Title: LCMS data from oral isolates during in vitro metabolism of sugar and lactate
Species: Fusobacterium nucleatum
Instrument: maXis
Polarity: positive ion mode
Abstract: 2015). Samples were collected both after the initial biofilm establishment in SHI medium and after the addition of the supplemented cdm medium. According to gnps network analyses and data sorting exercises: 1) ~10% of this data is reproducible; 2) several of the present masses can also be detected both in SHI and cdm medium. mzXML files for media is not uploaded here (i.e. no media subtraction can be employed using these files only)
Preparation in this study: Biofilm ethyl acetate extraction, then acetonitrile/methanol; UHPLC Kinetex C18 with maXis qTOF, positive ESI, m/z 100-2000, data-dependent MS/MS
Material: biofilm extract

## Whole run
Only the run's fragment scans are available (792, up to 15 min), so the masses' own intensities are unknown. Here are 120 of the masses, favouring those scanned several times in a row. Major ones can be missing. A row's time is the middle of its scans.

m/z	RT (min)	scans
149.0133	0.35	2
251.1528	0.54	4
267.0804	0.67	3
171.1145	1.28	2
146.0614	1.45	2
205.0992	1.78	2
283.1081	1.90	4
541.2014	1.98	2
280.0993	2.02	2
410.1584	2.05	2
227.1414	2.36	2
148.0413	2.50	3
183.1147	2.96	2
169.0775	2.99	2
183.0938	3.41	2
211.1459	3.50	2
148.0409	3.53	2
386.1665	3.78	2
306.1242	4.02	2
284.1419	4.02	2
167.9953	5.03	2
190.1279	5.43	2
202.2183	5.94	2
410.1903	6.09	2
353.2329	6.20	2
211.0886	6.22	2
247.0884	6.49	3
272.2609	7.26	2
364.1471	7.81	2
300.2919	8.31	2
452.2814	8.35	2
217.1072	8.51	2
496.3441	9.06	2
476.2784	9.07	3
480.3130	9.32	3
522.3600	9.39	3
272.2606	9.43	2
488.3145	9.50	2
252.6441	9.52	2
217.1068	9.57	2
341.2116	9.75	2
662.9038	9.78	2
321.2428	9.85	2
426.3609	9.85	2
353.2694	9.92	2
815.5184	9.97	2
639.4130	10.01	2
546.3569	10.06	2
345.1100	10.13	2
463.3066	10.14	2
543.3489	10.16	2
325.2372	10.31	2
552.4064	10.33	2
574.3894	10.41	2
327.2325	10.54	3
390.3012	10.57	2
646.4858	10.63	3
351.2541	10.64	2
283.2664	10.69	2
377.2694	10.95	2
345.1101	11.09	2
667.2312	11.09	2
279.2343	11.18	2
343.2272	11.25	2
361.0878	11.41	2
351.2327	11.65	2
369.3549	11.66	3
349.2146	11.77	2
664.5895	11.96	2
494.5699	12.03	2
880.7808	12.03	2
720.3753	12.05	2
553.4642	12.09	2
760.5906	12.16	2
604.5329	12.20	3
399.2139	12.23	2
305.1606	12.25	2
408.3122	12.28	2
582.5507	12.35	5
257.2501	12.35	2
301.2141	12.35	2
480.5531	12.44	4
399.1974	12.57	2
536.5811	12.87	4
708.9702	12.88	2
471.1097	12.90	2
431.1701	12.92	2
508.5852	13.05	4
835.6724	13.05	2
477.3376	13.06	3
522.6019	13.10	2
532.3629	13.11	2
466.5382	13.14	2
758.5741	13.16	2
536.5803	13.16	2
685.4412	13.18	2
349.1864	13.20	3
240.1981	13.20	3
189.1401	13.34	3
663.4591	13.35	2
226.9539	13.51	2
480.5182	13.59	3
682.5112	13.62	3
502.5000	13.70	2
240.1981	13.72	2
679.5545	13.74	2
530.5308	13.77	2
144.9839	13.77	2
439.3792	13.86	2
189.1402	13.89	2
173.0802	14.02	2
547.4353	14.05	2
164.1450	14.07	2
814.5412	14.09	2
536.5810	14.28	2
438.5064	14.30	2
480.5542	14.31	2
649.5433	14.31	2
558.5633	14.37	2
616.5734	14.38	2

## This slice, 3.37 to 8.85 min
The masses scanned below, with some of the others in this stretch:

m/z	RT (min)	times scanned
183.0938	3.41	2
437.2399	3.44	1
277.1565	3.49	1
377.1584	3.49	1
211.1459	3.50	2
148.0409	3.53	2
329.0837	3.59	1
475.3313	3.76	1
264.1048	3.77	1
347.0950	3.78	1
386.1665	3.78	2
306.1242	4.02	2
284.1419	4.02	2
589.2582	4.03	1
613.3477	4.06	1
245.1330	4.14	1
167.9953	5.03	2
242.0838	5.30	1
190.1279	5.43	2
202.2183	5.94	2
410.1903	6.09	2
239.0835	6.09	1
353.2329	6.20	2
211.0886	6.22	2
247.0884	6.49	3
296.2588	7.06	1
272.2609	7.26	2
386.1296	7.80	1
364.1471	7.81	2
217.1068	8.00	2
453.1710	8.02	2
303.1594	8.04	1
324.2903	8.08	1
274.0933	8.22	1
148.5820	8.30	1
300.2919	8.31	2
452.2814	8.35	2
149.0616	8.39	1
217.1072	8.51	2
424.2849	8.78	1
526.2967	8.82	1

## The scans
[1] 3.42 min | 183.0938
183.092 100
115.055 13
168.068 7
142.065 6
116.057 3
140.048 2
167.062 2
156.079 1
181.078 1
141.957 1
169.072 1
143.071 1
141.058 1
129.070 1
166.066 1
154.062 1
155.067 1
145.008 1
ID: Ion formula C12H11N2+; adduct and structure open.
Annotated peaks: 115.055 = C9H7+ (C3H4N2 lost); 129.070 = C10H9+ (C2H2N2 lost); 140.048 = C10H6N+ (C2H5N lost); 142.065 = C10H8N+ (C2H3N lost); 156.079 = C11H10N+ (HCN lost); 166.066 = C12H8N+ (NH3 lost); 167.062 = C11H7N2+ (CH4 lost); 183.092 = C12H11N2+ precursor

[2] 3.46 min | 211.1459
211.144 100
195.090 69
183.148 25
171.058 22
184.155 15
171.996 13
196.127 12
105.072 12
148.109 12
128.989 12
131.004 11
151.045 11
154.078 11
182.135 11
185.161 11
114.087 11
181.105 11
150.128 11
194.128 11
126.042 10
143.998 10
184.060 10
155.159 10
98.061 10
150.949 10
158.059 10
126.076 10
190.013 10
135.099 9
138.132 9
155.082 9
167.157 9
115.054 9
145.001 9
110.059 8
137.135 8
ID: Ion formula probably C11H19N2O2+. Some main peaks are unassigned, so the spectrum may be mixed.

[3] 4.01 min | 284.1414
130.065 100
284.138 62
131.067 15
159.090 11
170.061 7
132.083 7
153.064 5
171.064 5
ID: Formula C16H17N3O2, ion [M+H]+. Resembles cyclo(L-Trp-L-Pro) (O=C1NC(Cc2c[nH]c3ccccc23)C(=O)N2CCCC12) but not peak for peak; possibly an isomer.
Annotated peaks: 130.065 = C9H8N+ (C7H10N2O2 lost); 153.064 = C7H9N2O2+ (C9H9N lost); 159.090 = C10H11N2+ (C6H7NO2 lost); 170.061 = C11H8NO+ (C5H10N2O lost); 284.138 = C16H18N3O2+ precursor

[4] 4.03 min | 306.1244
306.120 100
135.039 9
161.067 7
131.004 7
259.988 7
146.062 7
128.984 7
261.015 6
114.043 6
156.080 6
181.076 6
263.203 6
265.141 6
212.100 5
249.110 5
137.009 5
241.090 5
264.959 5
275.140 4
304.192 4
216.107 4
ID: Appears at about the same time as scan 3, and the two masses fit one molecule, C16H17N3O2, as [M+H]+ there and [M+Na]+ here. The ion is then C16H17N3NaO2+.

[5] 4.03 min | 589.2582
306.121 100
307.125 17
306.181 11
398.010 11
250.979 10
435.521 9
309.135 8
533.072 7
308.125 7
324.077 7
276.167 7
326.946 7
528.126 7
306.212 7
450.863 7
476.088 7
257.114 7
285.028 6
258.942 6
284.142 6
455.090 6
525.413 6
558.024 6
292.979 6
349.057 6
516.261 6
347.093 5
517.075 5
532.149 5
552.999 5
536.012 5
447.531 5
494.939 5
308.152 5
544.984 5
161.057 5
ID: Appears at about the same time as scan 3, and the two masses fit one molecule, C16H17N3O2, as [M+H]+ there and [2M+Na]+ here. [2M+Na]+ of C16H17N3O2: cyclo(L-Trp-L-Pro), O=C1NC(Cc2c[nH]c3ccccc23)C(=O)N2CCCC12, or an isomer much like it. This ion alone may not settle the call.
Annotated peaks: 308.152 = C17H18N5O+

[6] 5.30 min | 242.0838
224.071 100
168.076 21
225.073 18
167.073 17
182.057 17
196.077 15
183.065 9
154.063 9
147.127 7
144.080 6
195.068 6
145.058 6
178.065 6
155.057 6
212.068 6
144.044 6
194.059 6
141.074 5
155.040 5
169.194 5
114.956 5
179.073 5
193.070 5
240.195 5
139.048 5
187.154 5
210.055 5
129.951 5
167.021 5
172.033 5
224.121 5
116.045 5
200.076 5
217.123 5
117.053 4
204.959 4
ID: Likely formula C14H11NO3 ([M+H]+, ion C14H12NO3+).
Annotated peaks: 144.044 = C9H6NO+ (C5H6O2 lost); 144.080 = C10H10N+ (C4H2O3 lost); 178.065 = C13H8N+ (CH2O2 + H2O lost); 194.059 = C13H8NO+ (CH4O2 lost); 196.077 = C13H10NO+ (CH2O2 lost); 210.055 = C13H8NO2+ (CH4O lost); 212.068 = C13H10NO2+ (CH2O lost); 224.071 = C14H10NO2+ (H2O lost)

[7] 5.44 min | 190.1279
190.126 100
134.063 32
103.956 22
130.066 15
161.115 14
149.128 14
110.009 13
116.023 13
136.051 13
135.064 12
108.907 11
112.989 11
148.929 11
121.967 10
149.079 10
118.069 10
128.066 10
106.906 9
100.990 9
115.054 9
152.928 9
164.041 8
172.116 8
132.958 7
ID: Ion formula probably C9H20NOS+. A better scan would help confirm this. Some main peaks are unassigned, so the spectrum may be mixed.

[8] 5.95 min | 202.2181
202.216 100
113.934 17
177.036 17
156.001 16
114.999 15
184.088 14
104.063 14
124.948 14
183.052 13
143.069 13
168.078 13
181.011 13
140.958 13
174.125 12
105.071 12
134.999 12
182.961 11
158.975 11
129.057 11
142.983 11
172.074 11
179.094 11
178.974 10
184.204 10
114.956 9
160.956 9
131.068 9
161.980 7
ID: Ion formula probably C12H28NO+. A better scan would help confirm this. Some main peaks are unassigned, so the spectrum may be mixed.

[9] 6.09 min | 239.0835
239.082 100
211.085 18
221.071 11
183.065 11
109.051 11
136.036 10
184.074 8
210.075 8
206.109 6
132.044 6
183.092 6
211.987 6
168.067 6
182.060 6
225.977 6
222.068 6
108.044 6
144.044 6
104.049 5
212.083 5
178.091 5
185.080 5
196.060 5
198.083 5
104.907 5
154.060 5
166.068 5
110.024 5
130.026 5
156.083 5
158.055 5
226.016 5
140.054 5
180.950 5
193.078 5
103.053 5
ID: Neutral losses: H2O to 221.071, CH2O2 to 193.078.

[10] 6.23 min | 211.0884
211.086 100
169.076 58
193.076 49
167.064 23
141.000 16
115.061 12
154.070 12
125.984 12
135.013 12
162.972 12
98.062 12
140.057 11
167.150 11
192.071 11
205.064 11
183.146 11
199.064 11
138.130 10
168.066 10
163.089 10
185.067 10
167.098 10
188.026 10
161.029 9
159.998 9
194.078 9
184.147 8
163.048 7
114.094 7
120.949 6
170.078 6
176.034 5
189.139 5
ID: Ion formula C13H11N2O+; adduct and structure open. A better scan would help confirm this.

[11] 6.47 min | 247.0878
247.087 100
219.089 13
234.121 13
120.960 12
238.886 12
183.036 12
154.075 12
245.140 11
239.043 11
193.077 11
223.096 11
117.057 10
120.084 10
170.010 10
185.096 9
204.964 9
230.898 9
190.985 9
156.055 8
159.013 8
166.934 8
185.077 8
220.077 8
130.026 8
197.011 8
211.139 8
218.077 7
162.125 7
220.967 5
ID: Ion formula probably C16H11N2O+. A better scan would help confirm this.

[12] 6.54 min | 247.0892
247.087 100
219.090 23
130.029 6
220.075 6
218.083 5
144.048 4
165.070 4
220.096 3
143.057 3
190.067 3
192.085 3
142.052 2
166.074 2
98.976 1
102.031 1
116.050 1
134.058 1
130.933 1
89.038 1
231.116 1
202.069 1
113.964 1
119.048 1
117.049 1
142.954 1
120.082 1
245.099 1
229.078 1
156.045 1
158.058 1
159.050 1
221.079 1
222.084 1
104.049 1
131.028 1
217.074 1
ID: Likely formula C16H10N2O ([M+H]+, ion C16H11N2O+).
Annotated peaks: 89.038 = C7H5+ (C9H6N2O lost); 104.049 = C7H6N+ (C9H5NO lost); 116.050 = C8H6N+ (C8H5NO lost); 119.048 = C8H7O+ (C8H4N2 lost); 156.045 = C10H6NO+ (C6H5N lost); 158.058 = C10H8NO+ (C6H3N lost); 165.070 = C13H9+ (C3H2N2O lost); 217.074 = C15H9N2+ (CH2O lost); 219.090 = C15H11N2+ (CO lost); 220.075 = C15H10NO+ (HCN lost); 229.078 = C16H9N2+ (H2O lost); 247.087 = C16H11N2O+ precursor

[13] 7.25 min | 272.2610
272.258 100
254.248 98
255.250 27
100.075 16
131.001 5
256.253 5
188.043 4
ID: Likely formula C16H33NO2 ([M+H]+, ion C16H34NO2+). A better scan would help confirm this.
Annotated peaks: 100.075 = C5H10NO+ (C11H24O lost); 254.248 = C16H32NO+ (H2O lost); 272.258 = C16H34NO2+ precursor

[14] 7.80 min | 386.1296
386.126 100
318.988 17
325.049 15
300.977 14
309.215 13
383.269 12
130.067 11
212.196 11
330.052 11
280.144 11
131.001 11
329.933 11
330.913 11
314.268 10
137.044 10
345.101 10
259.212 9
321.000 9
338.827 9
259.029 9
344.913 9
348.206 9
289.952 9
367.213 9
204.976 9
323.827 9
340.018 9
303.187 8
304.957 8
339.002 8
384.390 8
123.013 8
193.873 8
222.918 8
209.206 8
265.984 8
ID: Ion formula C24H17N3NaO+; adduct and structure open. This ion alone may not settle the call. Some main peaks are unassigned, so the spectrum may be mixed.

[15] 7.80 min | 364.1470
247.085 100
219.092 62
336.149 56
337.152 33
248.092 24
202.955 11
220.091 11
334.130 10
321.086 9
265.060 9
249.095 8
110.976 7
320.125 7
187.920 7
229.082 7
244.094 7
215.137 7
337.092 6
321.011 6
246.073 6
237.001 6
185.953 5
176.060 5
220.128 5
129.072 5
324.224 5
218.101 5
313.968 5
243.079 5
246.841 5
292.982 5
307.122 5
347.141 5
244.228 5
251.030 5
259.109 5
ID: Likely formula C24H17N3O ([M+H]+, ion C24H18N3O+).
Annotated peaks: 219.092 = C15H11N2+ (C9H7NO lost); 243.079 = C18H11O+ (C6H7N3 lost); 247.085 = C16H11N2O+ (C8H7N lost); 259.109 = C19H15O+ (C5H3N3 lost); 307.122 = C22H15N2+ (C2H3NO lost); 334.130 = C23H16N3+ (CH2O lost); 336.149 = C23H18N3+ (CO lost)

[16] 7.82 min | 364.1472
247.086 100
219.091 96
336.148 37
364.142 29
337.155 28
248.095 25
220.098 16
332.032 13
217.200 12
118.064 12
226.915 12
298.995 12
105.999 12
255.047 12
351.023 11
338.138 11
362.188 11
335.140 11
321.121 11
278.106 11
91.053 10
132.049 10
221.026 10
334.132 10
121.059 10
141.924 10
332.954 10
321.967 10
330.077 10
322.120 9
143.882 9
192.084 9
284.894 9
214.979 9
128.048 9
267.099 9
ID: Ion formula probably C24H18N3O+.
Ranked candidates for C24H17N3O [M+H]+: 0.20 Trisindoline, O=C1Nc2ccccc2C1(c1c[nH]c2ccccc12)c1c[nH]c2ccccc12; 0.04 O=C1c2ccccc2NC1(c1c[nH]c2ccccc12)c1c[nH]c2ccccc12; 0.03 Cc1ccc(-n2cc(-c3ccccn3)cc(-c3ccccc3C#N)c2=O)cc1; 0.73 something else
Annotated peaks: 91.053 = C7H7+; 118.064 = C8H8N+; 128.048 = C9H6N+; 219.091 = C15H11N2+ (C9H7NO lost); 247.086 = C16H11N2O+ (C8H7N lost); 322.120 = C23H16NO+ (CH2N2 lost); 334.132 = C23H16N3+ (CH2O lost); 336.148 = C23H18N3+ (CO lost); 364.142 = C24H18N3O+ precursor

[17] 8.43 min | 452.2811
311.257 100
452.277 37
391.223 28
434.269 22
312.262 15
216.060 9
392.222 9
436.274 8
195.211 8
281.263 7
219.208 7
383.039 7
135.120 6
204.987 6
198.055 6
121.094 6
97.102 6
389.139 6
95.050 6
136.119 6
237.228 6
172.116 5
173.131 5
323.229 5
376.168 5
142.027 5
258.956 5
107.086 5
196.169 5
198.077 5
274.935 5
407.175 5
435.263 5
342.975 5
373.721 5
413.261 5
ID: Level 3: LPE 16:1 | C21H42NO7P | [M+H]+.
Annotated peaks: 95.050 = C6H7O+; 97.102 = C7H13+; 107.086 = C8H11+; 173.131 = C13H17+; 195.211 = C14H27+; 196.169 = C12H22NO+; 198.077 = C9H12NO4+; 204.987 = C6H6O6P+; 216.060 = C5H15NO6P+; 219.208 = C16H27+; 311.257 = C19H35O3+ (C2H8NO4P lost); 391.223 = C19H36O6P+ (C2H7NO lost); 392.222 = C18H35NO6P+ (C3H8O lost); 413.261 = C19H42O7P+ (C2HN lost); 434.269 = C21H41NO6P+ (H2O lost); 452.277 = C21H43NO7P+ precursor

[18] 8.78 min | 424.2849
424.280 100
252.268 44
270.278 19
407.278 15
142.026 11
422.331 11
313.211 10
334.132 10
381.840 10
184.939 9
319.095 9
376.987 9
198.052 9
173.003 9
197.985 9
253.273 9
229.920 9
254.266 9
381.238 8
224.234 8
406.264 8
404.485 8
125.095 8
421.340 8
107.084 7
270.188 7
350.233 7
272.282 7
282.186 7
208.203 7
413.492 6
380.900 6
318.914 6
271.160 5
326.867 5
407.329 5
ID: Tentative formulas, best first: C20H43NO6P+, score 0.08.

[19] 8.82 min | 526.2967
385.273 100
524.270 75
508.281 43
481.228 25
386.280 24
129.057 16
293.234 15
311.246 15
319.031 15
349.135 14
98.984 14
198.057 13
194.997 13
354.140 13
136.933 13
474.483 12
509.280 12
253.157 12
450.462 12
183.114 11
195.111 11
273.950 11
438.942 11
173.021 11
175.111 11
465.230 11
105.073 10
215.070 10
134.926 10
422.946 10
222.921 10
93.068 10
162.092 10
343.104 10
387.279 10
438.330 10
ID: Lipid: LPE 22:6 (C27H44NO7P, [M+H]+). The chain is known only by its carbons and double bonds.
Annotated peaks: 93.068 = C7H9+; 98.984 = H4O4P+; 162.092 = C10H12NO+; 175.111 = C12H15O+; 183.114 = C7H20O3P+; 385.273 = C25H37O3+ (C2H8NO4P lost); 386.280 = C21H41NO3P+ (C6H4O4 lost); 508.281 = C27H43NO6P+ (H2O lost)

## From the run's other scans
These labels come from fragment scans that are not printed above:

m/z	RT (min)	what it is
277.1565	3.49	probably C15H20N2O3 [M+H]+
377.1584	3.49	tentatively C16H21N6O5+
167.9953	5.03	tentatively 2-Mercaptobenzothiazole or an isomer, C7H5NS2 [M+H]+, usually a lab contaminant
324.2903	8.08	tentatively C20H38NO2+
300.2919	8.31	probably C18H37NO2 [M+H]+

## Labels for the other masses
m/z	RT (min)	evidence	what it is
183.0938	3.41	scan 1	C12H11N2+
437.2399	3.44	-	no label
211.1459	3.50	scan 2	tentatively C11H19N2O2+ (the spectrum may be mixed)
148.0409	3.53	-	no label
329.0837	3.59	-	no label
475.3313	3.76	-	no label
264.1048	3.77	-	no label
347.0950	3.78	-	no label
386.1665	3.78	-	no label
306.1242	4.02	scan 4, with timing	probably [M+Na]+ of the molecule that gives 589.2582 (likely cyclo(L-Trp-L-Pro) or an isomer)
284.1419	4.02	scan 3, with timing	probably [M+H]+ of the molecule that gives 589.2582 (likely cyclo(L-Trp-L-Pro) or an isomer)
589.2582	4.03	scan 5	likely cyclo(L-Trp-L-Pro) or an isomer, C16H17N3O2 [2M+Na]+
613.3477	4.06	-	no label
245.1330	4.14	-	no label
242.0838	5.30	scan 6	probably C14H11NO3 [M+H]+
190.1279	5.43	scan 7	tentatively C9H20NOS+ (the spectrum may be mixed)
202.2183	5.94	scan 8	tentatively C12H28NO+ (the spectrum may be mixed)
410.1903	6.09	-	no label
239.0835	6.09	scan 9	no label
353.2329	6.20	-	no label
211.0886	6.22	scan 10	probably C13H11N2O+
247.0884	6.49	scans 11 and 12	probably C16H10N2O [M+H]+
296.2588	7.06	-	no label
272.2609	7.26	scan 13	probably C16H33NO2 [M+H]+
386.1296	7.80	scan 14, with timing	probably [M+Na]+ of the molecule that gives 364.1471 (C24H17N3O)
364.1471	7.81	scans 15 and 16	probably C24H17N3O [M+H]+
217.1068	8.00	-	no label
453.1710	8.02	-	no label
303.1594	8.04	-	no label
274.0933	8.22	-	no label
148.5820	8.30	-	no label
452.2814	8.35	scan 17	LPE 16:1, C21H42NO7P [M+H]+
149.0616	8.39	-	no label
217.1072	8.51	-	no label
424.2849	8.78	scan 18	no label
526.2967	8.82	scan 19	LPE 22:6, C27H44NO7P [M+H]+

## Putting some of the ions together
- At 4.03 min, 3 masses probably come from one molecule, likely cyclo(L-Trp-L-Pro) or an isomer (C16H17N3O2): 589.2582 [2M+Na]+, 284.1419 [M+H]+ and 306.1242 [M+Na]+.
- At 7.81 min, 2 masses probably come from one molecule, C24H17N3O: 364.1471 [M+H]+ and 386.1296 [M+Na]+.